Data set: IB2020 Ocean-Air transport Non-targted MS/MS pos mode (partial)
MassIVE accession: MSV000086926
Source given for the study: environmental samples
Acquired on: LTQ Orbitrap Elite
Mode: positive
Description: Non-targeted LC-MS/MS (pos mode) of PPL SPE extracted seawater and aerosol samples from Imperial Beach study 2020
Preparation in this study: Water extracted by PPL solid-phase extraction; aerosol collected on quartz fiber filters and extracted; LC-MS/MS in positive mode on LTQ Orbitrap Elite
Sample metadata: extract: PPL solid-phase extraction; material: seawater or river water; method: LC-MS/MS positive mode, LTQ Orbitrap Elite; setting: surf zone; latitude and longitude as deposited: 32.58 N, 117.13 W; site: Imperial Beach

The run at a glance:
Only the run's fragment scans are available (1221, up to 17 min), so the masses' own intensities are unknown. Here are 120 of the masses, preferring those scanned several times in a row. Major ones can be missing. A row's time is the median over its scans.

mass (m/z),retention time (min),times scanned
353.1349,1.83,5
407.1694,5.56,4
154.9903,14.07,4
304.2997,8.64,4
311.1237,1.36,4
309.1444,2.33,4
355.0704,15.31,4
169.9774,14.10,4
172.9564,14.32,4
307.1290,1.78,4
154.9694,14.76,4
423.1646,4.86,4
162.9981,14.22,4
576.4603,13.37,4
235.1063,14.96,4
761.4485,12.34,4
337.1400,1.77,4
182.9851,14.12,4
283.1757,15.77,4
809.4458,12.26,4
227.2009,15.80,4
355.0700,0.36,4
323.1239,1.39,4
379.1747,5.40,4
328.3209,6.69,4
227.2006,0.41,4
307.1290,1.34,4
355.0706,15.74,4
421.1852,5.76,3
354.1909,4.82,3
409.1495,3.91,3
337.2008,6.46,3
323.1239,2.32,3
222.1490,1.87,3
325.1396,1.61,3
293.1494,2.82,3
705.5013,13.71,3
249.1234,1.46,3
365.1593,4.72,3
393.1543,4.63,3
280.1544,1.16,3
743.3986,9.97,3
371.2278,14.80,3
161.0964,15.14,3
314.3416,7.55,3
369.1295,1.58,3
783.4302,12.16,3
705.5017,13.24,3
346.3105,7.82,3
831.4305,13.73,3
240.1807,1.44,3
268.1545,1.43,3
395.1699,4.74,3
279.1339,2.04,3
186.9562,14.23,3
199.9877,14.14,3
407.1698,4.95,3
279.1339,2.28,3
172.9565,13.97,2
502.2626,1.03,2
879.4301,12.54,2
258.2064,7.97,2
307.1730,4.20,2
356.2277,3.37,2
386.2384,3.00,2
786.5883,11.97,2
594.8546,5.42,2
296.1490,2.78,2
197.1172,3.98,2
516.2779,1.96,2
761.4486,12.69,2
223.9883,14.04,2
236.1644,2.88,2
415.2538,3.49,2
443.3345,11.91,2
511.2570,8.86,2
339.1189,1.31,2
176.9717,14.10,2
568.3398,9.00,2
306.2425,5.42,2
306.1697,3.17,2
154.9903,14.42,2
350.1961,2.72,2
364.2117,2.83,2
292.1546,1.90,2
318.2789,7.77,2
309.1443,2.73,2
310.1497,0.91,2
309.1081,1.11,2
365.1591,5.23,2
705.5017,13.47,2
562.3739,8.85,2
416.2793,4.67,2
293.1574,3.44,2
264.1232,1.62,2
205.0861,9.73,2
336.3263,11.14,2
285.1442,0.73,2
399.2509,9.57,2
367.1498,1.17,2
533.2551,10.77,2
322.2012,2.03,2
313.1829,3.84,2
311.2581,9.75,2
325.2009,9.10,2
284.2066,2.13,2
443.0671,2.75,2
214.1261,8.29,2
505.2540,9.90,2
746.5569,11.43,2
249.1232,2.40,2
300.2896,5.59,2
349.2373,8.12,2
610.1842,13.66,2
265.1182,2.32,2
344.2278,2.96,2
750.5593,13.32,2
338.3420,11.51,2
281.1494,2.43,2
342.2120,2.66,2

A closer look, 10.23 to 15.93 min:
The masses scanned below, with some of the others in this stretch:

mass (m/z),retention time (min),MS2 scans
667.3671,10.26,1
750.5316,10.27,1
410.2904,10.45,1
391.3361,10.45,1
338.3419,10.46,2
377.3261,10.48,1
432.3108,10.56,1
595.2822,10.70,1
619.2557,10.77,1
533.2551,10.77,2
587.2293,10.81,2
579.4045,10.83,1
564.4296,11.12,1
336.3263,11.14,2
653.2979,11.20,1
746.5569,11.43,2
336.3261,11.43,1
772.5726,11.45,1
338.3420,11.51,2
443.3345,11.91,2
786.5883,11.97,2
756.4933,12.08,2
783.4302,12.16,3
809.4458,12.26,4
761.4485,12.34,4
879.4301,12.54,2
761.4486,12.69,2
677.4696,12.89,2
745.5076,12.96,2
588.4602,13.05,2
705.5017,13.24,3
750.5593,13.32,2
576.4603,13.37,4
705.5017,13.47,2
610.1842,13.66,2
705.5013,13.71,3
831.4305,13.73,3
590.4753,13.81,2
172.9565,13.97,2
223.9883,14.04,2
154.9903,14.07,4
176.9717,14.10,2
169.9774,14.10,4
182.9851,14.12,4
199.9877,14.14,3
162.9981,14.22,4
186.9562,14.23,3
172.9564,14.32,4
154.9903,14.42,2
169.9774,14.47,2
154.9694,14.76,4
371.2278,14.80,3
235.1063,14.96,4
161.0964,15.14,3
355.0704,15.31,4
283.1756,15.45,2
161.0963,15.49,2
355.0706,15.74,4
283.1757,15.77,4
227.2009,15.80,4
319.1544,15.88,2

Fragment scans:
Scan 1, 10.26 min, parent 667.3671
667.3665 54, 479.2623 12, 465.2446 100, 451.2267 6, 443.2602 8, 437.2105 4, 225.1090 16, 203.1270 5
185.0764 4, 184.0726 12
C33H56NaO12+; most likely C33H56O12 as [M+Na]+. No structure assigned. Likely class: Glycerolipids.
Chance of each structure for C33H56O12 [M+Na]+:
COC(=O)CCCCCCCC(=O)OCC(COC(=O)CCCCCCCC(=O)OC)OC(=O)CCCCCCCC(=O)OC (in silico), p=0.18
none of these, p=0.82
Peaks:
203.1270 C10H19O4+
225.1090 C10H18NaO4+
443.2602 C21H40NaO8+
451.2267 C22H36NaO8+
465.2446 C23H38NaO8+
479.2623 C26H39O8+
667.3665 C33H56NaO12+ (precursor)

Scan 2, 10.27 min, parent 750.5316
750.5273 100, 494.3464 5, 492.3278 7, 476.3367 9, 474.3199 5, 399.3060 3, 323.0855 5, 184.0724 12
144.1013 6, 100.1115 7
By mass alone: 144.1013 C7H14NO2+, 100.1115 C6H14N+.

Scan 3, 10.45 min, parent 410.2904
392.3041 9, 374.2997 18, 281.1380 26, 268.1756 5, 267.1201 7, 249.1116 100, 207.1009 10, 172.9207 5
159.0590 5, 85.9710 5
Tentative composition C23H40NO5+. This scan alone may not settle the call.

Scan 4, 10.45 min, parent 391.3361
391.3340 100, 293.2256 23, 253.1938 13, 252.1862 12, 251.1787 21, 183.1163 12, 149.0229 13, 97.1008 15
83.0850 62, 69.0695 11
Ion formula C29H43+; adduct and structure open. Likely class: Steroids and steroid derivatives.
Chance of each structure for C29H46O2 [M+H-2H2O]+:
CCC(C=CC(C)C1CC=C2C3=C(CCC21C)C1(C)CCC(O)CC1(O)CC3)C(C)C, p=0.10
none of these, p=0.90
Peaks:
69.0695 C5H9+
83.0850 C6H11+
97.1008 C7H13+
183.1163 C14H15+
251.1787 C19H23+
252.1862 C19H24+•
253.1938 C19H25+
293.2256 C22H29+
391.3340 C29H43+ (precursor)

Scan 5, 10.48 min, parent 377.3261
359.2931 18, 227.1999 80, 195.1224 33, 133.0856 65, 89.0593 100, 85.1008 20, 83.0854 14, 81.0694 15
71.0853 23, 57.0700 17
C21H45O5+; most likely C21H44O5 as [M+H]+. No structure assigned. Likely class: Organooxygen compounds.
Chance of each structure for C21H44O5 [M+H]+:
2-[2-[2-(2-tridecoxyethoxy)ethoxy]ethoxy]ethanol, CCCCCCCCCCCCCOCCOCCOCCOCCO, p=0.48
none of these, p=0.52
Peaks:
57.0700 C4H9+
71.0853 C5H11+
81.0694 C6H9+
83.0854 C6H11+
85.1008 C6H13+
195.1224 C8H19O5+

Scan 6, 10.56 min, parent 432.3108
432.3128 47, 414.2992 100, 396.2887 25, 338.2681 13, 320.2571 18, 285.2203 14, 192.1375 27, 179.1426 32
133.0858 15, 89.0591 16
Ion formula C26H42NO4+; adduct and structure open.
Peaks:
179.1426 C12H19O+
192.1375 C12H18NO+
285.2203 C20H29O+
320.2571 C20H34NO2+
338.2681 C20H36NO3+
396.2887 C26H38NO2+
414.2992 C26H40NO3+
432.3128 C26H42NO4+ (precursor)

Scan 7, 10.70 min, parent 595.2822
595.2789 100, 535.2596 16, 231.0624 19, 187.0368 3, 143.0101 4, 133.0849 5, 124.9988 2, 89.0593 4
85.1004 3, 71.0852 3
Precursor loses C2H4O2 to 535.2596. By mass alone: 89.0593 C4H9O2+, 85.1004 C6H13+, 71.0852 C5H11+.

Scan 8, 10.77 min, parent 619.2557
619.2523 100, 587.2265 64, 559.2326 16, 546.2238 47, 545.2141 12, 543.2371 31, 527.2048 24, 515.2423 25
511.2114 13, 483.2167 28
C36H35N4O6+; most likely C36H34N4O6 as [M+H]+. No structure assigned.
Peaks:
483.2167 C32H27N4O+
511.2114 C33H27N4O2+
527.2048 C33H27N4O3+
543.2371 C34H31N4O3+
545.2141 C33H29N4O4+
559.2326 C34H31N4O4+
587.2265 C35H31N4O5+
619.2523 C36H35N4O6+ (precursor)

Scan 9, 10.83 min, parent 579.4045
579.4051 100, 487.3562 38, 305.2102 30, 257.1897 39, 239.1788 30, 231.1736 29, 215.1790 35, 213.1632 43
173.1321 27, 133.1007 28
Formula only (level 4): ion C37H55O5+; adduct uncertain.
Peaks:
133.1007 C10H13+
173.1321 C13H17+
213.1632 C16H21+
215.1790 C16H23+
231.1736 C16H23O+
239.1788 C18H23+
257.1897 C18H25O+
305.2102 C19H29O3+
487.3562 C34H47O2+
579.4051 C37H55O5+ (precursor)

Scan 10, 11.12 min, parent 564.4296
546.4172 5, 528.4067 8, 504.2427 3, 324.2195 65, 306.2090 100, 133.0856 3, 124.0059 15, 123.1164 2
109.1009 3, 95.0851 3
C30H62NO6S+; most likely C30H61NO6S as [M+H]+. No structure assigned.
Chance of each structure for C30H61NO6S [M+H]+:
CCCCCCCCCCCCCC(O)C(=O)NC(CS(=O)(=O)O)C(O)CCCCCCCCCCCC, p=0.13
none of these, p=0.87
Peaks:
124.0059 C2H6NO3S+
306.2090 C15H32NO3S+
324.2195 C15H34NO4S+
528.4067 C30H58NO4S+
546.4172 C30H60NO5S+

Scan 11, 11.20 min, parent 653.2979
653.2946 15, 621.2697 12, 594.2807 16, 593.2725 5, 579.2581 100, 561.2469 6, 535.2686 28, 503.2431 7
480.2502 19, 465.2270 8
C37H41N4O7+; most likely C37H40N4O7 as [M+H]+. No structure assigned. Likely class: Tetrapyrroles and derivatives.
Chance of each structure for C37H40N4O7 [M+H]+:
C=Cc1c(C)c2cc3nc(c4c5nc(cc6[nH]c(cc1[nH]2)c(C)c6CC)C(C)=C5C(=O)OC4(OC)C(=O)OC)C(CCC(=O)OC)C3C, p=0.30
C=Cc1c2[nH]c(c1C)C=C1N=C(C(=C(O)C(=O)OC)C3=NC(=CC4=NC(=C2)C(C)=C4CC)C(C)=C3C(=O)OC)C(CCC(=O)OC)C1C, p=0.24
CCC1=C(C=O)c2cc3[nH]c(cc4nc(c5c6[nH]c(cc1n2)c(C)c6C(=O)C5(OC)C(=O)OC)C(CCC(=O)OC)C4C)c(C)c3CC (in silico), p=0.03
none of these, p=0.43
Peaks:
503.2431 C32H31N4O2+
561.2469 C34H33N4O4+
579.2581 C34H35N4O5+
593.2725 C35H37N4O5+
621.2697 C36H37N4O6+
653.2946 C37H41N4O7+ (precursor)

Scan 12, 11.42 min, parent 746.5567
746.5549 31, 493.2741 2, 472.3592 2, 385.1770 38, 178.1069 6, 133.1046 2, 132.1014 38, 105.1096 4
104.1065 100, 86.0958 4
C44H76NO8+; most likely C44H75NO8 as [M+H]+. No structure assigned.
Peaks:
86.0958 C5H12N+
104.1065 C5H14NO+
132.1014 C6H14NO2+
178.1069 C7H16NO4+
385.1770 C26H25O3+
746.5549 C44H76NO8+ (precursor)

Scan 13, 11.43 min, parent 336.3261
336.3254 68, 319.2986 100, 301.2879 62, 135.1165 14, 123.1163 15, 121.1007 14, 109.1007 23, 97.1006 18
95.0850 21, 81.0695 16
Ion formula C22H42NO+; adduct and structure open.
Peaks:
81.0695 C6H9+
95.0850 C7H11+
97.1006 C7H13+
109.1007 C8H13+
121.1007 C9H13+
123.1163 C9H15+
135.1165 C10H15+
301.2879 C22H37+
319.2986 C22H39O+
336.3254 C22H42NO+ (precursor)

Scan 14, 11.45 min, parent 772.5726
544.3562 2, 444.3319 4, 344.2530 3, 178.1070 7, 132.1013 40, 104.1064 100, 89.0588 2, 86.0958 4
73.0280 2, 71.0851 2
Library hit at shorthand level: DGCC 36:6 | C46H77NO8 | [M+H]+.
Peaks:
104.1064 C5H14NO+
132.1013 C6H14NO2+
178.1070 C7H16NO4+

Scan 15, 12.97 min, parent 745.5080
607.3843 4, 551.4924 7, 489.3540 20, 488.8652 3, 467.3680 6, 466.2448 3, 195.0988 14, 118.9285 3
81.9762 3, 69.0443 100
By mass alone: 69.0443 C3H5N2+. Ranked ion formulas (unconfirmed): C39H70N4NaO8+, score 0.10.

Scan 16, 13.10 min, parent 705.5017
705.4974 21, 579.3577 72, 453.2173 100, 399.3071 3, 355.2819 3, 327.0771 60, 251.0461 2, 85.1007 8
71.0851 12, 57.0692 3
Tentative composition C45H70O4P+. Likely class: Organic phosphoric acids and derivatives.
Chance of each structure for C45H69O4P [M+H]+:
tris(2-nonylphenyl) phosphate, CCCCCCCCCc1ccccc1OP(=O)(Oc1ccccc1CCCCCCCCC)Oc1ccccc1CCCCCCCCC, p=0.09
tris[2-(7-methyloctyl)phenyl] phosphate, CC(C)CCCCCCc1ccccc1OP(=O)(Oc1ccccc1CCCCCCC(C)C)Oc1ccccc1CCCCCCC(C)C, p=0.07
tris(4-nonylphenyl) phosphate, CCCCCCCCCc1ccc(OP(=O)(Oc2ccc(CCCCCCCCC)cc2)Oc2ccc(CCCCCCCCC)cc2)cc1, p=0.07
CCCCCCC(C)(C)c1ccc(OP(=O)(Oc2ccc(C(C)(C)CCCCCC)cc2)Oc2ccc(C(C)(C)CCCCCC)cc2)cc1 (in silico), p=0.04
none of these, p=0.73
Peaks:
71.0851 C5H11+
85.1007 C6H13+
327.0771 C18H16O4P+
453.2173 C27H34O4P+
579.3577 C36H52O4P+
705.4974 C45H70O4P+ (precursor)

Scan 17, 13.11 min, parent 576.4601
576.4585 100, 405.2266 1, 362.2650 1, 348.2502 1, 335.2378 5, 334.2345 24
C33H63NNaO5+; most likely C33H63NO5 as [M+Na]+. No structure assigned.
Chance of each structure for C33H63NO5 [M+Na]+:
Topostin B-553, CCCCCCCCCCCCCC(CC(=O)NCC(=O)O)OC(=O)CCCCCCCCCCCC(C)C, p=0.29
NAGly 15:0/16:0, CCCCCCCCCCCCCCC(=O)OC(CCCCCCCC)CCCCCCC(=O)NCC(=O)O, p=0.26
CC(C)CCCCCCCCCCCC(=O)OC(CCCCCCCCCCC(C)C)CC(=O)NCC(=O)O, p=0.08
CC(C)CCCCCCCCCCCC(CC(=O)NCC(=O)O)OC(=O)CCCCCCCCCCC(C)C, p=0.05
none of these, p=0.32
Peaks:
334.2345 C18H33NNaO3+
348.2502 C19H35NNaO3+
576.4585 C33H63NNaO5+ (precursor)

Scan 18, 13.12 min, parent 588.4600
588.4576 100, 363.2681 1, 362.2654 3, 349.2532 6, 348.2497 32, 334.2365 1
C34H63NNaO5+; most likely C34H63NO5 as [M+Na]+. No structure assigned. Likely class: Carboxylic acids and derivatives.
Peaks:
348.2497 C19H35NNaO3+
362.2654 C20H37NNaO3+
588.4576 C34H63NNaO5+ (precursor)

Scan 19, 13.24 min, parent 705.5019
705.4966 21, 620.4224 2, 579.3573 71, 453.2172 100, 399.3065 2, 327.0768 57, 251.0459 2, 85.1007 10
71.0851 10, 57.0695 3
Tentative composition C45H70O4P+. Likely class: Organic phosphoric acids and derivatives.
Chance of each structure for C45H69O4P [M+H]+:
tris(2-nonylphenyl) phosphate, CCCCCCCCCc1ccccc1OP(=O)(Oc1ccccc1CCCCCCCCC)Oc1ccccc1CCCCCCCCC, p=0.09
tris[2-(7-methyloctyl)phenyl] phosphate, CC(C)CCCCCCc1ccccc1OP(=O)(Oc1ccccc1CCCCCCC(C)C)Oc1ccccc1CCCCCCC(C)C, p=0.07
tris(4-nonylphenyl) phosphate, CCCCCCCCCc1ccc(OP(=O)(Oc2ccc(CCCCCCCCC)cc2)Oc2ccc(CCCCCCCCC)cc2)cc1, p=0.07
CCCCCCC(C)(C)c1ccc(OP(=O)(Oc2ccc(C(C)(C)CCCCCC)cc2)Oc2ccc(C(C)(C)CCCCCC)cc2)cc1 (in silico), p=0.04
none of these, p=0.73
Peaks:
71.0851 C5H11+
85.1007 C6H13+
327.0768 C18H16O4P+
453.2172 C27H34O4P+
579.3573 C36H52O4P+
705.4966 C45H70O4P+ (precursor)

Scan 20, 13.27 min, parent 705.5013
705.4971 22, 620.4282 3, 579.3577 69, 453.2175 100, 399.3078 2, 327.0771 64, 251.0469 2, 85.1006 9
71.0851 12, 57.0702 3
Tentative composition C45H70O4P+. Likely class: Organic phosphoric acids and derivatives.
Chance of each structure for C45H69O4P [M+H]+:
tris(2-nonylphenyl) phosphate, CCCCCCCCCc1ccccc1OP(=O)(Oc1ccccc1CCCCCCCCC)Oc1ccccc1CCCCCCCCC, p=0.09
tris[2-(7-methyloctyl)phenyl] phosphate, CC(C)CCCCCCc1ccccc1OP(=O)(Oc1ccccc1CCCCCCC(C)C)Oc1ccccc1CCCCCCC(C)C, p=0.07
tris(4-nonylphenyl) phosphate, CCCCCCCCCc1ccc(OP(=O)(Oc2ccc(CCCCCCCCC)cc2)Oc2ccc(CCCCCCCCC)cc2)cc1, p=0.07
CCCCCCC(C)(C)c1ccc(OP(=O)(Oc2ccc(C(C)(C)CCCCCC)cc2)Oc2ccc(C(C)(C)CCCCCC)cc2)cc1 (in silico), p=0.04
none of these, p=0.73
Peaks:
71.0851 C5H11+
85.1006 C6H13+
327.0771 C18H16O4P+
453.2175 C27H34O4P+
579.3577 C36H52O4P+
705.4971 C45H70O4P+ (precursor)

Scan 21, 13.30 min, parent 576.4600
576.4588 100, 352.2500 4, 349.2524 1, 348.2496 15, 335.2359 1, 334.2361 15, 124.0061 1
Likely NAGly 15:0/16:0, CCCCCCCCCCCCCCC(=O)OC(CCCCCCCC)CCCCCCC(=O)NCC(=O)O or a close isomer (C33H63NO5, [M+Na]+).

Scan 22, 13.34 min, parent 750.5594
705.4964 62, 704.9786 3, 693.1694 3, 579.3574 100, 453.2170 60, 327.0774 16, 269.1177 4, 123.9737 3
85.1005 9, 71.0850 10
By mass alone: 85.1005 C6H13+, 71.0850 C5H11+.

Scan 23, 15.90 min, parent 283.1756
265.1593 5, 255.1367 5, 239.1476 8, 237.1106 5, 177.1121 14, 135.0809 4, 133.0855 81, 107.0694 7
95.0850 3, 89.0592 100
Ion formula C12H27O7+; adduct and structure open. Likely class: Organooxygen compounds. Possibly formed in the source.
Peaks:
89.0592 C4H9O2+
107.0694 C4H11O3+
133.0855 C6H13O3+
177.1121 C8H17O4+
239.1476 C10H23O6+

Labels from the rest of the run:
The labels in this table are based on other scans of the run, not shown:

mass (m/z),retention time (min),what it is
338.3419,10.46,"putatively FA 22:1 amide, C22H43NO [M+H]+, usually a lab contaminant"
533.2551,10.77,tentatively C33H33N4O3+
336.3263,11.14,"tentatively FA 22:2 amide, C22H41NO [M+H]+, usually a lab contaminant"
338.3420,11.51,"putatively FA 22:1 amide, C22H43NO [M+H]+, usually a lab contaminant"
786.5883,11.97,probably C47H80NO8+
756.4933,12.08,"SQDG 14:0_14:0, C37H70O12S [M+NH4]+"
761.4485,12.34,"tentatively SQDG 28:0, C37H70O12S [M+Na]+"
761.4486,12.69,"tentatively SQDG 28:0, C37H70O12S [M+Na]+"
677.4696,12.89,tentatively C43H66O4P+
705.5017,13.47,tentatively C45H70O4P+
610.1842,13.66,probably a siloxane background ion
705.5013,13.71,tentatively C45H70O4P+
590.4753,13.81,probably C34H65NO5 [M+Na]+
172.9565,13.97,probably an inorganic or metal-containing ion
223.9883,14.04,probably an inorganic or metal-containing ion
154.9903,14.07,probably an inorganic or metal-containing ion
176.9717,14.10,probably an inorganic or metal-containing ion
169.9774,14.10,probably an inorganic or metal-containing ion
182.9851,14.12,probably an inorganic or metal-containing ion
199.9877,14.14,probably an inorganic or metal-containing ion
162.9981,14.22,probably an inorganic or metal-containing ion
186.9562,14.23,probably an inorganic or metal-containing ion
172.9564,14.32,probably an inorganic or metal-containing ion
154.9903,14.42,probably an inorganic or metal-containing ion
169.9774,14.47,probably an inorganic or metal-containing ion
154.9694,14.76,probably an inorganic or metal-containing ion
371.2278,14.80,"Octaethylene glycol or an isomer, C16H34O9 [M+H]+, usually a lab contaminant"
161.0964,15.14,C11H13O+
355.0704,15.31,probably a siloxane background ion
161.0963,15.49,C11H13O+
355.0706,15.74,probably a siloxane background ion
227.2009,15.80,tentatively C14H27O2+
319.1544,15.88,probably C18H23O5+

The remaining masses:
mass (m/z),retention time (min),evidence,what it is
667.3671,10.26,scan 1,probably C33H56O12 [M+Na]+
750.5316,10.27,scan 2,unassigned
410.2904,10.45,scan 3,tentatively C23H40NO5+
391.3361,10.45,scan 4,C29H43+
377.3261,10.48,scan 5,probably C21H44O5 [M+H]+
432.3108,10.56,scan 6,C26H42NO4+
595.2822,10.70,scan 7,unassigned
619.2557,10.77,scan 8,probably C36H34N4O6 [M+H]+
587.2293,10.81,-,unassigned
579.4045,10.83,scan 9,C37H55O5+
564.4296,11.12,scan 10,probably C30H61NO6S [M+H]+
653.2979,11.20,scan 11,probably C37H40N4O7 [M+H]+
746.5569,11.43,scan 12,probably C44H75NO8 [M+H]+
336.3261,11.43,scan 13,C22H42NO+
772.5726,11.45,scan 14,"putatively DGCC 36:6, C46H77NO8 [M+H]+"
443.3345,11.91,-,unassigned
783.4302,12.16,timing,probably [M+2Na-H]+ of the molecule that gives 756.4933 (SQDG 14:0_14:0)
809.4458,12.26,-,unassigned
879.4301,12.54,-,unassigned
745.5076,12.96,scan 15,unassigned
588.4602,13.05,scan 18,probably C34H63NO5 [M+Na]+
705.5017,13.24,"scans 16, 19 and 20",tentatively C45H70O4P+
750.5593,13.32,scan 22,unassigned
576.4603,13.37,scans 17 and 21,"likely NAGly 15:0/16:0 or an isomer, C33H63NO5 [M+Na]+"
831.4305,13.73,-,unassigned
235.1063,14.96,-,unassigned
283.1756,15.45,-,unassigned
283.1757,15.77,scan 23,C12H27O7+

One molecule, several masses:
- At 12.08 min, 2 masses probably come from one molecule, SQDG 14:0_14:0 (C37H70O12S): 756.4933 [M+NH4]+ and 783.4302 [M+2Na-H]+.